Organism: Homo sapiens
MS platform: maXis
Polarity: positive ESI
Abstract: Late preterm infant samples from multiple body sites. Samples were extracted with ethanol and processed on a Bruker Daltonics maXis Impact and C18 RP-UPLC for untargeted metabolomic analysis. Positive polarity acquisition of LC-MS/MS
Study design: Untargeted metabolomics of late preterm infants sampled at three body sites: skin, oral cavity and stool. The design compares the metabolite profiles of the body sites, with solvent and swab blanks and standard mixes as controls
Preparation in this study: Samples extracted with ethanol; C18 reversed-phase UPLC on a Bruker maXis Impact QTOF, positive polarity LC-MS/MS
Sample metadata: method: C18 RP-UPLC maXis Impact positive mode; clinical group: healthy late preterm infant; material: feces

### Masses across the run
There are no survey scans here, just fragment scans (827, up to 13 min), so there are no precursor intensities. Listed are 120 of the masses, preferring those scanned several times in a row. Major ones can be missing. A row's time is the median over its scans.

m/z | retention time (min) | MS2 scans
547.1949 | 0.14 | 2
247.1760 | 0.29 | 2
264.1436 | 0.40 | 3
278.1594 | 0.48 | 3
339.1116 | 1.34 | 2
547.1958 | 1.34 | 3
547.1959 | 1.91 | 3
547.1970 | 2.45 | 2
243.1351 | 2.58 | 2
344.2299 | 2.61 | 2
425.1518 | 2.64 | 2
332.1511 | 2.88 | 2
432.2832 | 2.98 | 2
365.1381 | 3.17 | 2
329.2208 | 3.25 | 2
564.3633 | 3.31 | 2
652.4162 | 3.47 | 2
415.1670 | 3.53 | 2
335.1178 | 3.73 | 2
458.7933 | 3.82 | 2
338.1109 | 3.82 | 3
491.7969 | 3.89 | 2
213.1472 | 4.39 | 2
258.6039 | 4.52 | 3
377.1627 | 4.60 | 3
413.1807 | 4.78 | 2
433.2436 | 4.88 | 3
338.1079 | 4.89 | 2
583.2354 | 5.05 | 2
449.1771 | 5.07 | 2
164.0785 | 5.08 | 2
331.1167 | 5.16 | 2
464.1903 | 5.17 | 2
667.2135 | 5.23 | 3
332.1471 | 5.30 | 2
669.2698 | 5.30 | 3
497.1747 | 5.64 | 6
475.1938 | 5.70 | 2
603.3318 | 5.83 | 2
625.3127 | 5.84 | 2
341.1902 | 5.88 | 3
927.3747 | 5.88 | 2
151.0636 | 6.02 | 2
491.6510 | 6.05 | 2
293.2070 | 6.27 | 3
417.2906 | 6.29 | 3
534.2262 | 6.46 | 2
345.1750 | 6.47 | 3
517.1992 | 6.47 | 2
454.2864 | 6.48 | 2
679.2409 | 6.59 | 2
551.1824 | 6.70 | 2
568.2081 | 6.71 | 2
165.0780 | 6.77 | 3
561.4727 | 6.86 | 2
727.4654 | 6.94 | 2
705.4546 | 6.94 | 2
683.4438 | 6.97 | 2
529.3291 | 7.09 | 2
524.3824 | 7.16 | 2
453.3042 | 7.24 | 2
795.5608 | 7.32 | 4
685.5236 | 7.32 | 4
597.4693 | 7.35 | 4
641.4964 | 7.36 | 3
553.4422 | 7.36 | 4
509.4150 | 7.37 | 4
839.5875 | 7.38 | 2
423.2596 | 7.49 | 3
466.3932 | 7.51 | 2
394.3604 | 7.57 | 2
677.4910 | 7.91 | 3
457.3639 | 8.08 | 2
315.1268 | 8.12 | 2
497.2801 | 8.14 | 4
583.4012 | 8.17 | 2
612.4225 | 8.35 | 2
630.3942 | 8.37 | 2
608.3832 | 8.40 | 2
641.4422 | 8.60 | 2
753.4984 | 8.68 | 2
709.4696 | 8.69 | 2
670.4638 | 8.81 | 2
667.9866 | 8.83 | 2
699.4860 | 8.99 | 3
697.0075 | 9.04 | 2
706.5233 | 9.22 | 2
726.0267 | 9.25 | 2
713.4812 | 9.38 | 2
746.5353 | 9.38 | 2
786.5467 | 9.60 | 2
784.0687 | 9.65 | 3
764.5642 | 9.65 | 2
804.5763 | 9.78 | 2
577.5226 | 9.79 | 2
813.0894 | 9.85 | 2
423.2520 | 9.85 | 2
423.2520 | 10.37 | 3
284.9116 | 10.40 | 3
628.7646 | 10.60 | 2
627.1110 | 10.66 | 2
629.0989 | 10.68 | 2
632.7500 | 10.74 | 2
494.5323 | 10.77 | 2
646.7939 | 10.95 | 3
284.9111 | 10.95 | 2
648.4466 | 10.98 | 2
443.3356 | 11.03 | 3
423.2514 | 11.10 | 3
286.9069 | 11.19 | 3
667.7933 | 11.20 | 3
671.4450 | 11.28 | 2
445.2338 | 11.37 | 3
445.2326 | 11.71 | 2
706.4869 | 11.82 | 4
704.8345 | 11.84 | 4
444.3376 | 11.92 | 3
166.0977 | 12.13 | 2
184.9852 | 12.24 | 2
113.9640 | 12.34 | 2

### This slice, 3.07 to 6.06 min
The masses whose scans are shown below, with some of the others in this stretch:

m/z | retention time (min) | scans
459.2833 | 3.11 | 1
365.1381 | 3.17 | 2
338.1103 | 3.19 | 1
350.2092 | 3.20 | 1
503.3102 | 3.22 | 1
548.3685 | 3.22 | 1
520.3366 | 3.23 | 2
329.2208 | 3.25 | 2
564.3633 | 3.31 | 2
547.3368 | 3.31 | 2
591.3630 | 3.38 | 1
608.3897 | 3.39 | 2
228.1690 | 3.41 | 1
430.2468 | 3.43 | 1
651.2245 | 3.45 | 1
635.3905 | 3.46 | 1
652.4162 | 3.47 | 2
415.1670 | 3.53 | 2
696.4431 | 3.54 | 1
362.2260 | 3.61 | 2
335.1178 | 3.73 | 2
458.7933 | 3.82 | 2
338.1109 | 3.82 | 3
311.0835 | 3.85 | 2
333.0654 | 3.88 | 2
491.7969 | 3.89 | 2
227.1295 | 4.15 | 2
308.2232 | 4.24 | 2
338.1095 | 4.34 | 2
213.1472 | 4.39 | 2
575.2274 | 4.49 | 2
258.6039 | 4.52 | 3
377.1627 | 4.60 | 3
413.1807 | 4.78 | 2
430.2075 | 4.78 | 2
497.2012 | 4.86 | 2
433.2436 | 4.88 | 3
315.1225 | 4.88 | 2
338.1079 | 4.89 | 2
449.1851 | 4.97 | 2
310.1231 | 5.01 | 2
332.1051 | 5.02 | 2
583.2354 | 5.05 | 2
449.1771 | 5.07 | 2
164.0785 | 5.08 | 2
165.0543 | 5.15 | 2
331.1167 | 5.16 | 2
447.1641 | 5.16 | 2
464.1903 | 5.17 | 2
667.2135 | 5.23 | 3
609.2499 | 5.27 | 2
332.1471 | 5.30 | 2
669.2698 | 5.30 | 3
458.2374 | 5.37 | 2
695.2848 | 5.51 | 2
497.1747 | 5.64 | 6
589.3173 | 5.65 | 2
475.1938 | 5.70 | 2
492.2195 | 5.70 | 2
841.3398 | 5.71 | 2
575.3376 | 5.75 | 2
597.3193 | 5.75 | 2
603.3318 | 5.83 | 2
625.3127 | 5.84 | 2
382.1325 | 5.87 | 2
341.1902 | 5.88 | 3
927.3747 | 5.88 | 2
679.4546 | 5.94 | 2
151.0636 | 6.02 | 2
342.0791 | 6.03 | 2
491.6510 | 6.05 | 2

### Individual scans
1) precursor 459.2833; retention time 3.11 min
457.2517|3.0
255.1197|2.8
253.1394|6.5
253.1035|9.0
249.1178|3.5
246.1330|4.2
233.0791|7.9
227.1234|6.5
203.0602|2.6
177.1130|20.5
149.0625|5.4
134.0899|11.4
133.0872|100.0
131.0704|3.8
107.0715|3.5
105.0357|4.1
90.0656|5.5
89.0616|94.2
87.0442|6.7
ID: Likely decaethylene glycol, OCCOCCOCCOCCOCCOCCOCCOCCOCCOCCO (C20H42O11, [M+H]+). (p = 0.86). Likely class: Organooxygen compounds.
Chance of each structure for C20H42O11 [M+H]+: 0.86 decaethylene glycol, OCCOCCOCCOCCOCCOCCOCCOCCOCCOCCO; 0.14 not listed

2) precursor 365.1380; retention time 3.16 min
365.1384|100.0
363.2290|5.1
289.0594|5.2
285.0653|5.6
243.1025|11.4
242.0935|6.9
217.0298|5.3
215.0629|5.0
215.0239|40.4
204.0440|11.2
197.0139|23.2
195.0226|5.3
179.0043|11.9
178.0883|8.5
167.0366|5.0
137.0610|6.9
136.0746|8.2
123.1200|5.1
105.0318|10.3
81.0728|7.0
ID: Tentative composition C20H22NaO5+. A better scan would help confirm this.

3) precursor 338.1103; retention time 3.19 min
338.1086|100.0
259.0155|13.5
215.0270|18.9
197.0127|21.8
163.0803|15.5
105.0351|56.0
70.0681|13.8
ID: Tentative composition C18H18NaO5+. What was isolated is the M+1 isotope of that ion.

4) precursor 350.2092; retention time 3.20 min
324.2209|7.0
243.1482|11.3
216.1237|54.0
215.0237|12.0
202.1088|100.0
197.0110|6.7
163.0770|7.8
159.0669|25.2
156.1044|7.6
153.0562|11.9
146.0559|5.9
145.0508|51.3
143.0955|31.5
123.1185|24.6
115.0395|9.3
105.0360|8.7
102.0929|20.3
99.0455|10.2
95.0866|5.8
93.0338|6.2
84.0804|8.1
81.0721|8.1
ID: Tentatively Ile-Ala-Phe, CCC(C)C(N)C(=O)NC(C)C(=O)NC(Cc1ccccc1)C(=O)O or a related isomer (C18H27N3O4, [M+H]+). (p = 0.59) Likely class: Polypeptides. A better scan would help confirm this.

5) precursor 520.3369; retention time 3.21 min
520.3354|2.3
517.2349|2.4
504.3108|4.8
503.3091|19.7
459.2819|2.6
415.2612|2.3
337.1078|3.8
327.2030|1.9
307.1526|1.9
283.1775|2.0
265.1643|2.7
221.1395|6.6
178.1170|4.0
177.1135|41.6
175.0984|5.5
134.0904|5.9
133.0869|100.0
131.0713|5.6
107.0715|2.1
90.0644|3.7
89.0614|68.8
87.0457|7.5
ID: Fragment formulas: 503.3091 C22H47O12+, 177.1135 C8H17O4+, 133.0869 C6H13O3+, 89.0614 C4H9O2+. Likely undecaethylene glycol, OCCOCCOCCOCCOCCOCCOCCOCCOCCOCCOCCO (C22H46O12, [M+NH4]+). (p = 0.85). Likely class: Organooxygen compounds.
Chance of each structure for C22H46O12 [M+NH4]+: 0.85 undecaethylene glycol, OCCOCCOCCOCCOCCOCCOCCOCCOCCOCCOCCO; 0.15 not listed

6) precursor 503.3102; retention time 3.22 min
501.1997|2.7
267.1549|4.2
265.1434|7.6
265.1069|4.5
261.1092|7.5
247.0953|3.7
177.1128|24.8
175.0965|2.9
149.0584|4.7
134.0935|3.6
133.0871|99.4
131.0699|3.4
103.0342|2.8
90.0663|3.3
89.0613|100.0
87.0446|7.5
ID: Elutes with scan 5, and the two masses fit one molecule, C22H46O12, as [M+NH4]+ there and [M+H]+ here. Assigned product ions: 265.1434 C15H21O4+, 177.1128 C8H17O4+, 133.0871 C6H13O3+, 89.0613 C4H9O2+. Best structure, with high confidence: undecaethylene glycol, OCCOCCOCCOCCOCCOCCOCCOCCOCCOCCOCCO (C22H46O12, [M+H]+). (p = 0.94). Likely class: Organooxygen compounds.
Chance of each structure for C22H46O12 [M+H]+: 0.94 undecaethylene glycol, OCCOCCOCCOCCOCCOCCOCCOCCOCCOCCOCCO; 0.06 not listed

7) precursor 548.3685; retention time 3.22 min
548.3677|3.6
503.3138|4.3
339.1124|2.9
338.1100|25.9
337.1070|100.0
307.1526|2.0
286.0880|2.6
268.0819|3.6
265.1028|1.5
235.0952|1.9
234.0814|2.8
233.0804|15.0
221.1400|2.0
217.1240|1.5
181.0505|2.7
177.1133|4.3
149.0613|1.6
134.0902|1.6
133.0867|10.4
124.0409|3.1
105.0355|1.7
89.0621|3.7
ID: Composition C24H54NO12+; not identified further. A better scan would help confirm this. Much of the strong signal is not assigned to this ion.

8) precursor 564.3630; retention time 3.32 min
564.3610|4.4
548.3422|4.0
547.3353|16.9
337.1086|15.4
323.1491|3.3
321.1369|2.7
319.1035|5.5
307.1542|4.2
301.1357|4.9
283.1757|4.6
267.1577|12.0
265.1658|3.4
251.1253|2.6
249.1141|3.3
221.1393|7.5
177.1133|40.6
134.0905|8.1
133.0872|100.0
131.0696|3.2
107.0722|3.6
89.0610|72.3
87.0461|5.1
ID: Assigned product ions: 547.3353 C24H51O13+, 267.1577 C15H23O4+, 221.1393 C10H21O5+, 177.1133 C8H17O4+, 133.0872 C6H13O3+, 89.0610 C4H9O2+. Best structure, with high confidence: dodecaethylene glycol, OCCOCCOCCOCCOCCOCCOCCOCCOCCOCCOCCOCCO (C24H50O13, [M+NH4]+). (p = 0.93). Likely class: Organooxygen compounds.
Chance of each structure for C24H50O13 [M+NH4]+: 0.93 dodecaethylene glycol, OCCOCCOCCOCCOCCOCCOCCOCCOCCOCCOCCOCCO; 0.07 not listed

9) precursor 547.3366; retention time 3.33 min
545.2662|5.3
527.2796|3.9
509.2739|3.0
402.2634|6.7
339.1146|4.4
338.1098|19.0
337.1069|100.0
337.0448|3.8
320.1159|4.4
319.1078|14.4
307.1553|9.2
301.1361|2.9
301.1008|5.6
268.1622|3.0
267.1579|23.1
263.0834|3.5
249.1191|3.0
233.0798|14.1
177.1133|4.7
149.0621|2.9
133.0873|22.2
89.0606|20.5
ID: Elutes with scan 8, and the two masses fit one molecule, C24H50O13, as [M+NH4]+ there and [M+H]+ here. So this ion is probably C24H51O13+.

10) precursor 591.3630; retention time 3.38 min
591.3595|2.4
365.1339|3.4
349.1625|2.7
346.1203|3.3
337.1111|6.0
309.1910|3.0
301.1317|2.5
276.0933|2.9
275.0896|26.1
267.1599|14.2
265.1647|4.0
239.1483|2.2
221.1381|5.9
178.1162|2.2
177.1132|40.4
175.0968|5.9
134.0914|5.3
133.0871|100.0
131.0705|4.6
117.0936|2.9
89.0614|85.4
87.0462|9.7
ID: [M+H]+ of C26H54O14; best candidate, uncertain: HO-PEG13-OH, OCCOCCOCCOCCOCCOCCOCCOCCOCCOCCOCCOCCOCCO. A better scan would help confirm this. (p = 0.53).
Chance of each structure for C26H54O14 [M+H]+: 0.53 HO-PEG13-OH, OCCOCCOCCOCCOCCOCCOCCOCCOCCOCCOCCOCCOCCO; 0.47 not listed

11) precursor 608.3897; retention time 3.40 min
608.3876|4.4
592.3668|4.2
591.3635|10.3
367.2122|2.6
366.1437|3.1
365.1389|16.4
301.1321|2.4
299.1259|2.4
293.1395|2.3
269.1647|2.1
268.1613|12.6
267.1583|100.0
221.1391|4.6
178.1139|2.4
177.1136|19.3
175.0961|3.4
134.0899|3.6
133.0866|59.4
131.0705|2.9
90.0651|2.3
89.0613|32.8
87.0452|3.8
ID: Elutes with scan 10, and together they fit one molecule, C26H54O14, as [M+H]+ there and [M+NH4]+ here. Assigned product ions: 591.3635 C26H55O14+, 267.1583 C15H23O4+, 221.1391 C10H21O5+, 177.1136 C8H17O4+, 133.0866 C6H13O3+, 89.0613 C4H9O2+. Likely HO-PEG13-OH, OCCOCCOCCOCCOCCOCCOCCOCCOCCOCCOCCOCCOCCO (C26H54O14, [M+NH4]+). (p = 0.72). Likely class: Organooxygen compounds.
Chance of each structure for C26H54O14 [M+NH4]+: 0.72 HO-PEG13-OH, OCCOCCOCCOCCOCCOCCOCCOCCOCCOCCOCCOCCOCCO; 0.28 not listed

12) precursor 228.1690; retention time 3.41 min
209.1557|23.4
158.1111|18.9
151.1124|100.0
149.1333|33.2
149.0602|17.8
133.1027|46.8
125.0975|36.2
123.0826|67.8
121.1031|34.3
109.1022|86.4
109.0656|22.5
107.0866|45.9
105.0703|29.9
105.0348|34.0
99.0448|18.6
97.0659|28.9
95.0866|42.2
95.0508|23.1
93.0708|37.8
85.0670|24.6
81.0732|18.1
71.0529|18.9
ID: Ion C13H23O3+, likely [M+H]+ of C13H22O3; structure open. What was isolated is the M+1 isotope of that ion. (p = 0.74)

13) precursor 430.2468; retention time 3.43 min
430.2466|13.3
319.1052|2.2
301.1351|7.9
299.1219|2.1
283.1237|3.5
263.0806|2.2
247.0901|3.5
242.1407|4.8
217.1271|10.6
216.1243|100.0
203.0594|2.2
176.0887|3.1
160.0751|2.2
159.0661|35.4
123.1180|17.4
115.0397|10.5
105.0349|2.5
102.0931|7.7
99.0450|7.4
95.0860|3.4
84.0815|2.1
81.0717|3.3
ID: Fragments: 216.1243 C10H18NO4+, 159.0661 C7H11O4+. Likely COC(=O)CCC(=O)OCCN1C(C)(C)CC(OC(=O)CCC(=O)OC)CC1(C)C (C21H35NO8, [M+H]+). (p = 0.77). Likely class: Carboxylic acids and derivatives.
Chance of each structure for C21H35NO8 [M+H]+: 0.77 COC(=O)CCC(=O)OCCN1C(C)(C)CC(OC(=O)CCC(=O)OC)CC1(C)C; 0.23 not listed

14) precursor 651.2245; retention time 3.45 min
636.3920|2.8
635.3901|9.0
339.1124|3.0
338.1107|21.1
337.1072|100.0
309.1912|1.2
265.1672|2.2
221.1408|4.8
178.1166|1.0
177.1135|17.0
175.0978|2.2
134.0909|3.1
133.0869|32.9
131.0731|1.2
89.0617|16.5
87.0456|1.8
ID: Tentative composition C36H36NaO10+. (p = 0.83)

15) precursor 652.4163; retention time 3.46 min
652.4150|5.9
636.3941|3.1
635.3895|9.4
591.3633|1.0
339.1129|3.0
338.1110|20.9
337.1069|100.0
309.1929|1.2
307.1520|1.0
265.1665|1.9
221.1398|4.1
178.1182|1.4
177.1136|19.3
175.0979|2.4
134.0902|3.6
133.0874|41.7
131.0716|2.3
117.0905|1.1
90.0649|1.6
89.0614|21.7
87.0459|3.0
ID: Fragment formulas: 635.3895 C28H59O15+, 177.1136 C8H17O4+, 133.0874 C6H13O3+, 89.0614 C4H9O2+. Tentative composition C28H62NO15+.

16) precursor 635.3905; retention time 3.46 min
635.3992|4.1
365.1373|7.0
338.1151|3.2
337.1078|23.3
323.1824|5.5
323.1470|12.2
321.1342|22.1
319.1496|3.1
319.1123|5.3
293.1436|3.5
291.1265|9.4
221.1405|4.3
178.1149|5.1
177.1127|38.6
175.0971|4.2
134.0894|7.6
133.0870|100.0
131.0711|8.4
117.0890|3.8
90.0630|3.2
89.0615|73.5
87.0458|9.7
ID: Likely HO-PEG14-OH, OCCOCCOCCOCCOCCOCCOCCOCCOCCOCCOCCOCCOCCOCCO (C28H58O15, [M+H]+). (p = 0.80). Likely class: Organooxygen compounds.
Chance of each structure for C28H58O15 [M+H]+: 0.80 HO-PEG14-OH, OCCOCCOCCOCCOCCOCCOCCOCCOCCOCCOCCOCCOCCOCCO; 0.20 not listed

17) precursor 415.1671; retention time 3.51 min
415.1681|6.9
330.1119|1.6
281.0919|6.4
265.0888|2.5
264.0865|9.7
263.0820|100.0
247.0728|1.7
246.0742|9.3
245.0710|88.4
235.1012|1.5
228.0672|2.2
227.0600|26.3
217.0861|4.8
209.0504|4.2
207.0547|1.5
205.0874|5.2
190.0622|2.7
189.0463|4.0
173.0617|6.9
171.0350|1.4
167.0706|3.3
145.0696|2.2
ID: Tentative composition C30H23O2+. Possibly formed in the source. Much of the strong signal is not assigned to this ion.

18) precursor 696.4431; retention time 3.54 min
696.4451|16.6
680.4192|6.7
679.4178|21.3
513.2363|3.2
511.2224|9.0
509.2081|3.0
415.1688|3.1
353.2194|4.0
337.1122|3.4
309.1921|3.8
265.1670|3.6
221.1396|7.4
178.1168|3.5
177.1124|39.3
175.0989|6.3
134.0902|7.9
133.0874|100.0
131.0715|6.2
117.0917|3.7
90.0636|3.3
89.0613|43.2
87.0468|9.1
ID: [M+NH4]+ of C30H62O16; best candidate, uncertain: HO-PEG15-OH, OCCOCCOCCOCCOCCOCCOCCOCCOCCOCCOCCOCCOCCOCCOCCO. A better scan would help confirm this. (p = 0.67).
Chance of each structure for C30H62O16 [M+NH4]+: 0.67 HO-PEG15-OH, OCCOCCOCCOCCOCCOCCOCCOCCOCCOCCOCCOCCOCCOCCOCCO; 0.33 not listed

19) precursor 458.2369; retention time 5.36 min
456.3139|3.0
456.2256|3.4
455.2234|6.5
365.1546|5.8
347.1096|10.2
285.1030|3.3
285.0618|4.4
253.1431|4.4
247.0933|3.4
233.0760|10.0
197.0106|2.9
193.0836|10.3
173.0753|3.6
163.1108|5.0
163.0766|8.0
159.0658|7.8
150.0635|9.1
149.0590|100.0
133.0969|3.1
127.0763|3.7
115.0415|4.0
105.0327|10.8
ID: Ion C22H36NO9+, likely [M+NH4]+ of C22H32O9; structure open. Another ion of the same compound would help confirm this. (p = 0.77)

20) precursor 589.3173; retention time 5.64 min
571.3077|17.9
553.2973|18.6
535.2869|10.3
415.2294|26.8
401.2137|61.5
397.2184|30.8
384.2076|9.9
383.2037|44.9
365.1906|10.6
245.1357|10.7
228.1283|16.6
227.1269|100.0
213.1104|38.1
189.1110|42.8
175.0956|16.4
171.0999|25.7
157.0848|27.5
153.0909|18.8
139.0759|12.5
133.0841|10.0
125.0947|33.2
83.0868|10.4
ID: Fragments: 383.2037 C20H31O7+, 227.1269 C12H19O4+. Tentative composition C29H49O12+.

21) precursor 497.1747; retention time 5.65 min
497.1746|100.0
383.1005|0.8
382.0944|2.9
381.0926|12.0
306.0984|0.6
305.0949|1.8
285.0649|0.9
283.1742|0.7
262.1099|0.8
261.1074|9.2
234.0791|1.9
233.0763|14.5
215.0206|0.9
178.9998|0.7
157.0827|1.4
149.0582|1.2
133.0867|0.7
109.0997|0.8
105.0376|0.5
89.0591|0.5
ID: Fragments: 381.0926 C19H18NaO7+, 285.0649 C12H13O8+, 215.0206 C8H7O7+, 157.0827 C6H14NaO3+, 149.0582 C7H10NaO2+, 133.0867 C6H13O3+. Ion C25H30NaO9+, likely [M+Na]+ of C25H30O9; structure open.

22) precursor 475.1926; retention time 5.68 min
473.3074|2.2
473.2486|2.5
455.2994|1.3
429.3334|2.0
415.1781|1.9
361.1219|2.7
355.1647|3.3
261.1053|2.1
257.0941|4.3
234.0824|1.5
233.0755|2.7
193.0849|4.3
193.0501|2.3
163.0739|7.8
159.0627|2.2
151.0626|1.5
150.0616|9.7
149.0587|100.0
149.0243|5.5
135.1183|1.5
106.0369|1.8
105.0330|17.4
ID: Appears at about the same time as scan 21, and the two masses fit one molecule, C25H30O9, as [M+Na]+ there and [M+H]+ here. So this ion is probably C25H31O9+.

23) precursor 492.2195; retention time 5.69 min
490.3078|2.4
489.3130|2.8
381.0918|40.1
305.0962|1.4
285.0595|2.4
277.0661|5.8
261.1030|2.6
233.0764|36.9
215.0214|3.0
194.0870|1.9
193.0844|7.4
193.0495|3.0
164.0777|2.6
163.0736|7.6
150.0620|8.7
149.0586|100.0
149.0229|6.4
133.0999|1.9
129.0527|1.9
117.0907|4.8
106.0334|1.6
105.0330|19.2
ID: Appears at about the same time as scan 21, and the two masses fit one molecule, C25H30O9, as [M+Na]+ there and [M+NH4]+ here. That would make the ion C25H34NO9+.

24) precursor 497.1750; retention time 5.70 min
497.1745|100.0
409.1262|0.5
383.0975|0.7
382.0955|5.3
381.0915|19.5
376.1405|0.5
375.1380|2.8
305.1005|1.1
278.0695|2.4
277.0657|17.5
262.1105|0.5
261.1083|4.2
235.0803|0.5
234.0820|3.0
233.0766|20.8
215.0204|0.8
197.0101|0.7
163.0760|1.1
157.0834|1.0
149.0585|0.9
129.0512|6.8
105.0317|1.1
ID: Assigned product ions: 261.1083 C13H18NaO4+, 129.0512 C4H10NaO3+. Ion C25H30NaO9+, likely [M+Na]+ of C25H30O9; structure open.

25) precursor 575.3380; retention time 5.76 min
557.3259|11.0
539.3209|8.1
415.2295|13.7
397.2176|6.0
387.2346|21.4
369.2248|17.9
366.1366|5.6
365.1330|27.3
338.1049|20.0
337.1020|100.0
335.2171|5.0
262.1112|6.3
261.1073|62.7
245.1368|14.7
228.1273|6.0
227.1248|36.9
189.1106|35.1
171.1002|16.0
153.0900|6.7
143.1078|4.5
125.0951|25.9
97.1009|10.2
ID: Fragment formulas: 415.2295 C21H35O8+, 369.2248 C20H33O6+, 245.1368 C12H21O5+, 125.0951 C8H13O+. Tentative composition C29H51O11+. Much of the strong signal is not assigned to this ion.

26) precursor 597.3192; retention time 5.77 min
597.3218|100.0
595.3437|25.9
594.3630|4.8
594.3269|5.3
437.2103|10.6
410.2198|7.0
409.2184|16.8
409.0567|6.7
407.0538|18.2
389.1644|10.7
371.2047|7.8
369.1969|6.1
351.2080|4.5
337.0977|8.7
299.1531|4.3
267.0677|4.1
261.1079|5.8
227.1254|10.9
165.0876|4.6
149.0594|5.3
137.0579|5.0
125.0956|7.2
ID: Tentative composition C29H50NaO11+. A better scan would help confirm this.

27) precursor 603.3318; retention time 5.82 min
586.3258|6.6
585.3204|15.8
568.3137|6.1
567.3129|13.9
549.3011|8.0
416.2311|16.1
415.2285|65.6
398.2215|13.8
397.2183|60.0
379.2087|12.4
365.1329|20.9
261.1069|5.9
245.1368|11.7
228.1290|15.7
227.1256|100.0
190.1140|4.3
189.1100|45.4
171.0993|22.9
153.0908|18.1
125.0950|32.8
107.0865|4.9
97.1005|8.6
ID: Tentative composition C30H49O12+. What was isolated is the M+2 isotope of that ion.

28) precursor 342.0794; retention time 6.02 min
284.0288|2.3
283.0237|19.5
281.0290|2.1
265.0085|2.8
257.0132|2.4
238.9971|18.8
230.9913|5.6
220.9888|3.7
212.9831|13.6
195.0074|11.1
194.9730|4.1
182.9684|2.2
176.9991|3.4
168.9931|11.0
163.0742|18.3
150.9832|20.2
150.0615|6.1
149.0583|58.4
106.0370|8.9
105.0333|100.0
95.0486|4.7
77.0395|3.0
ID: Likely calcium adduct ion: CaC17H19N2OCl+. (p = 0.55)

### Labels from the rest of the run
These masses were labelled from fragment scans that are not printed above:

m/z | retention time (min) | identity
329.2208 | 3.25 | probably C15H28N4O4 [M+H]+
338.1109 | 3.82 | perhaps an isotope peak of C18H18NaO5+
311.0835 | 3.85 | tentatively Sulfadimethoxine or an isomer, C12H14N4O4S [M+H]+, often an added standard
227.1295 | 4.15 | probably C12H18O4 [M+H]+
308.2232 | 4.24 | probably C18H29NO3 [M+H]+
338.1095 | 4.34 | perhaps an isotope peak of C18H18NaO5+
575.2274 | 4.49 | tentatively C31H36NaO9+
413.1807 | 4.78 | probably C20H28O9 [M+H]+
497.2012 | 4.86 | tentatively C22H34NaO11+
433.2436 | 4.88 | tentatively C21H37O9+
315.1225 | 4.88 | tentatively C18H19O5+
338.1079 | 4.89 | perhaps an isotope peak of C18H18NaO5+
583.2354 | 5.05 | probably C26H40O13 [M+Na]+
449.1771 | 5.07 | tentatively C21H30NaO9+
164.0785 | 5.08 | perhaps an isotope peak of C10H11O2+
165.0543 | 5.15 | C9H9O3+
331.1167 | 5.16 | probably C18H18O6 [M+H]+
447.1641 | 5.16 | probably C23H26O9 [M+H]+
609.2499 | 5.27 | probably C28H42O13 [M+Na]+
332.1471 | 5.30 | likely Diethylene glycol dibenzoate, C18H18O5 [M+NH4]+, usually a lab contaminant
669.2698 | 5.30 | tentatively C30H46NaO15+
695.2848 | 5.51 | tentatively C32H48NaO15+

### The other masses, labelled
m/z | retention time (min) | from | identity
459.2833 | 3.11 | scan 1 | likely decaethylene glycol, C20H42O11 [M+H]+, usually a lab contaminant
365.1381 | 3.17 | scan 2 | tentatively C20H22NaO5+
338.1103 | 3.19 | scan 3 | perhaps an isotope peak of C18H18NaO5+
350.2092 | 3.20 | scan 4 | tentatively Ile-Ala-Phe or an isomer, C18H27N3O4 [M+H]+
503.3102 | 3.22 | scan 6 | undecaethylene glycol, C22H46O12 [M+H]+, usually a lab contaminant
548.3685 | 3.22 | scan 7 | probably C24H54NO12+ (the spectrum may be mixed)
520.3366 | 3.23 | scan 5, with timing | probably [M+NH4]+ of the molecule that gives 503.3102 (undecaethylene glycol), usually a lab contaminant
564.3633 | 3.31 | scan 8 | dodecaethylene glycol, C24H50O13 [M+NH4]+, usually a lab contaminant
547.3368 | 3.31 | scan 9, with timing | probably [M+H]+ of the molecule that gives 564.3633 (dodecaethylene glycol), usually a lab contaminant
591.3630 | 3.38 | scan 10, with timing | probably [M+H]+ of the molecule that gives 608.3897 (likely HO-PEG13-OH), usually a lab contaminant
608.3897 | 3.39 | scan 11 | likely HO-PEG13-OH, C26H54O14 [M+NH4]+, usually a lab contaminant
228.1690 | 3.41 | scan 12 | perhaps an isotope peak of C13H23O3+
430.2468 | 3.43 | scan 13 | likely COC(=O)CCC(=O)OCCN1C(C)(C)CC(OC(=O)CCC(=O)OC)CC1(C)C, C21H35NO8 [M+H]+, usually a lab contaminant
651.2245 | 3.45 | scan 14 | tentatively C36H36NaO10+
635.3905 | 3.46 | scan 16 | likely HO-PEG14-OH, C28H58O15 [M+H]+, usually a lab contaminant
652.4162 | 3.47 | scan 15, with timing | probably [M+NH4]+ of the molecule that gives 635.3905 (likely HO-PEG14-OH), usually a lab contaminant
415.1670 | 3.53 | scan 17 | tentatively C30H23O2+ (the spectrum may be mixed)
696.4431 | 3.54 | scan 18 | tentatively HO-PEG15-OH, C30H62O16 [M+NH4]+, usually a lab contaminant
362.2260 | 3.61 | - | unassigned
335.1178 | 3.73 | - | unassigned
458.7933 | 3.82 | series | likely a PEG-type polymer or detergent, one of a series 44.026 Da apart in neutral mass
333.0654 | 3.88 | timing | probably [M+Na]+ of the molecule that gives 311.0835 (tentatively Sulfadimethoxine or an isomer), often an added standard
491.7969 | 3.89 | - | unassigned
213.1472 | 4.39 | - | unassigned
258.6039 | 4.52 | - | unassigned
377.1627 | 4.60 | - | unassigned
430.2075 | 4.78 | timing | probably [M+NH4]+ of the molecule that gives 413.1807 (C20H28O9)
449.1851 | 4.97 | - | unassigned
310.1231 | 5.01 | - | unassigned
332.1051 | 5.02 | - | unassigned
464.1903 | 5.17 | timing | probably [M+NH4]+ of the molecule that gives 447.1641 (C23H26O9)
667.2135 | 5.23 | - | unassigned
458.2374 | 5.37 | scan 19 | probably C22H32O9 [M+NH4]+
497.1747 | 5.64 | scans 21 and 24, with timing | probably [M+Na]+ of the molecule that gives 475.1938 (C25H30O9)
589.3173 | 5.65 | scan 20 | tentatively C29H49O12+
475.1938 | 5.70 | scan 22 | probably C25H30O9 [M+H]+
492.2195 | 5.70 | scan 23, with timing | probably [M+NH4]+ of the molecule that gives 475.1938 (C25H30O9)
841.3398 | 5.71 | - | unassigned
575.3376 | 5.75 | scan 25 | tentatively C29H51O11+ (the spectrum may be mixed)
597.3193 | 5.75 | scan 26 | tentatively C29H50NaO11+
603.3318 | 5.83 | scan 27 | perhaps an isotope peak of C30H49O12+
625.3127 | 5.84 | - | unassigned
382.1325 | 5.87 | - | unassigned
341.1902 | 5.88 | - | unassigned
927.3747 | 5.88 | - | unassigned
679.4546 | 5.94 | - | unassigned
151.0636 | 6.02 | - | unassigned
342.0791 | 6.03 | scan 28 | probably a calcium adduct ion
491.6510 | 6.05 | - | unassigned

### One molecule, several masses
- At 3.22 min, 2 masses probably come from one molecule, undecaethylene glycol (C22H46O12), usually a lab contaminant: 503.3102 [M+H]+ and 520.3366 [M+NH4]+.
- At 3.31 min, 2 masses probably come from one molecule, dodecaethylene glycol (C24H50O13), usually a lab contaminant: 564.3633 [M+NH4]+ and 547.3368 [M+H]+.
- At 3.39 min, 2 masses probably come from one molecule, likely HO-PEG13-OH (C26H54O14), usually a lab contaminant: 608.3897 [M+NH4]+ and 591.3630 [M+H]+.
- At 3.46 min, 2 masses probably come from one molecule, likely HO-PEG14-OH (C28H58O15), usually a lab contaminant: 635.3905 [M+H]+ and 652.4162 [M+NH4]+.
- At 3.85 min, 2 masses probably come from one molecule, tentatively Sulfadimethoxine or an isomer (C12H14N4O4S), often an added standard: 311.0835 [M+H]+ and 333.0654 [M+Na]+.
- At 4.78 min, 2 masses probably come from one molecule, C20H28O9: 413.1807 [M+H]+ and 430.2075 [M+NH4]+.
- At 5.16 min, 2 masses probably come from one molecule, C23H26O9: 447.1641 [M+H]+ and 464.1903 [M+NH4]+.
- At 5.70 min, 3 masses probably come from one molecule, C25H30O9: 475.1938 [M+H]+, 497.1747 [M+Na]+ and 492.2195 [M+NH4]+.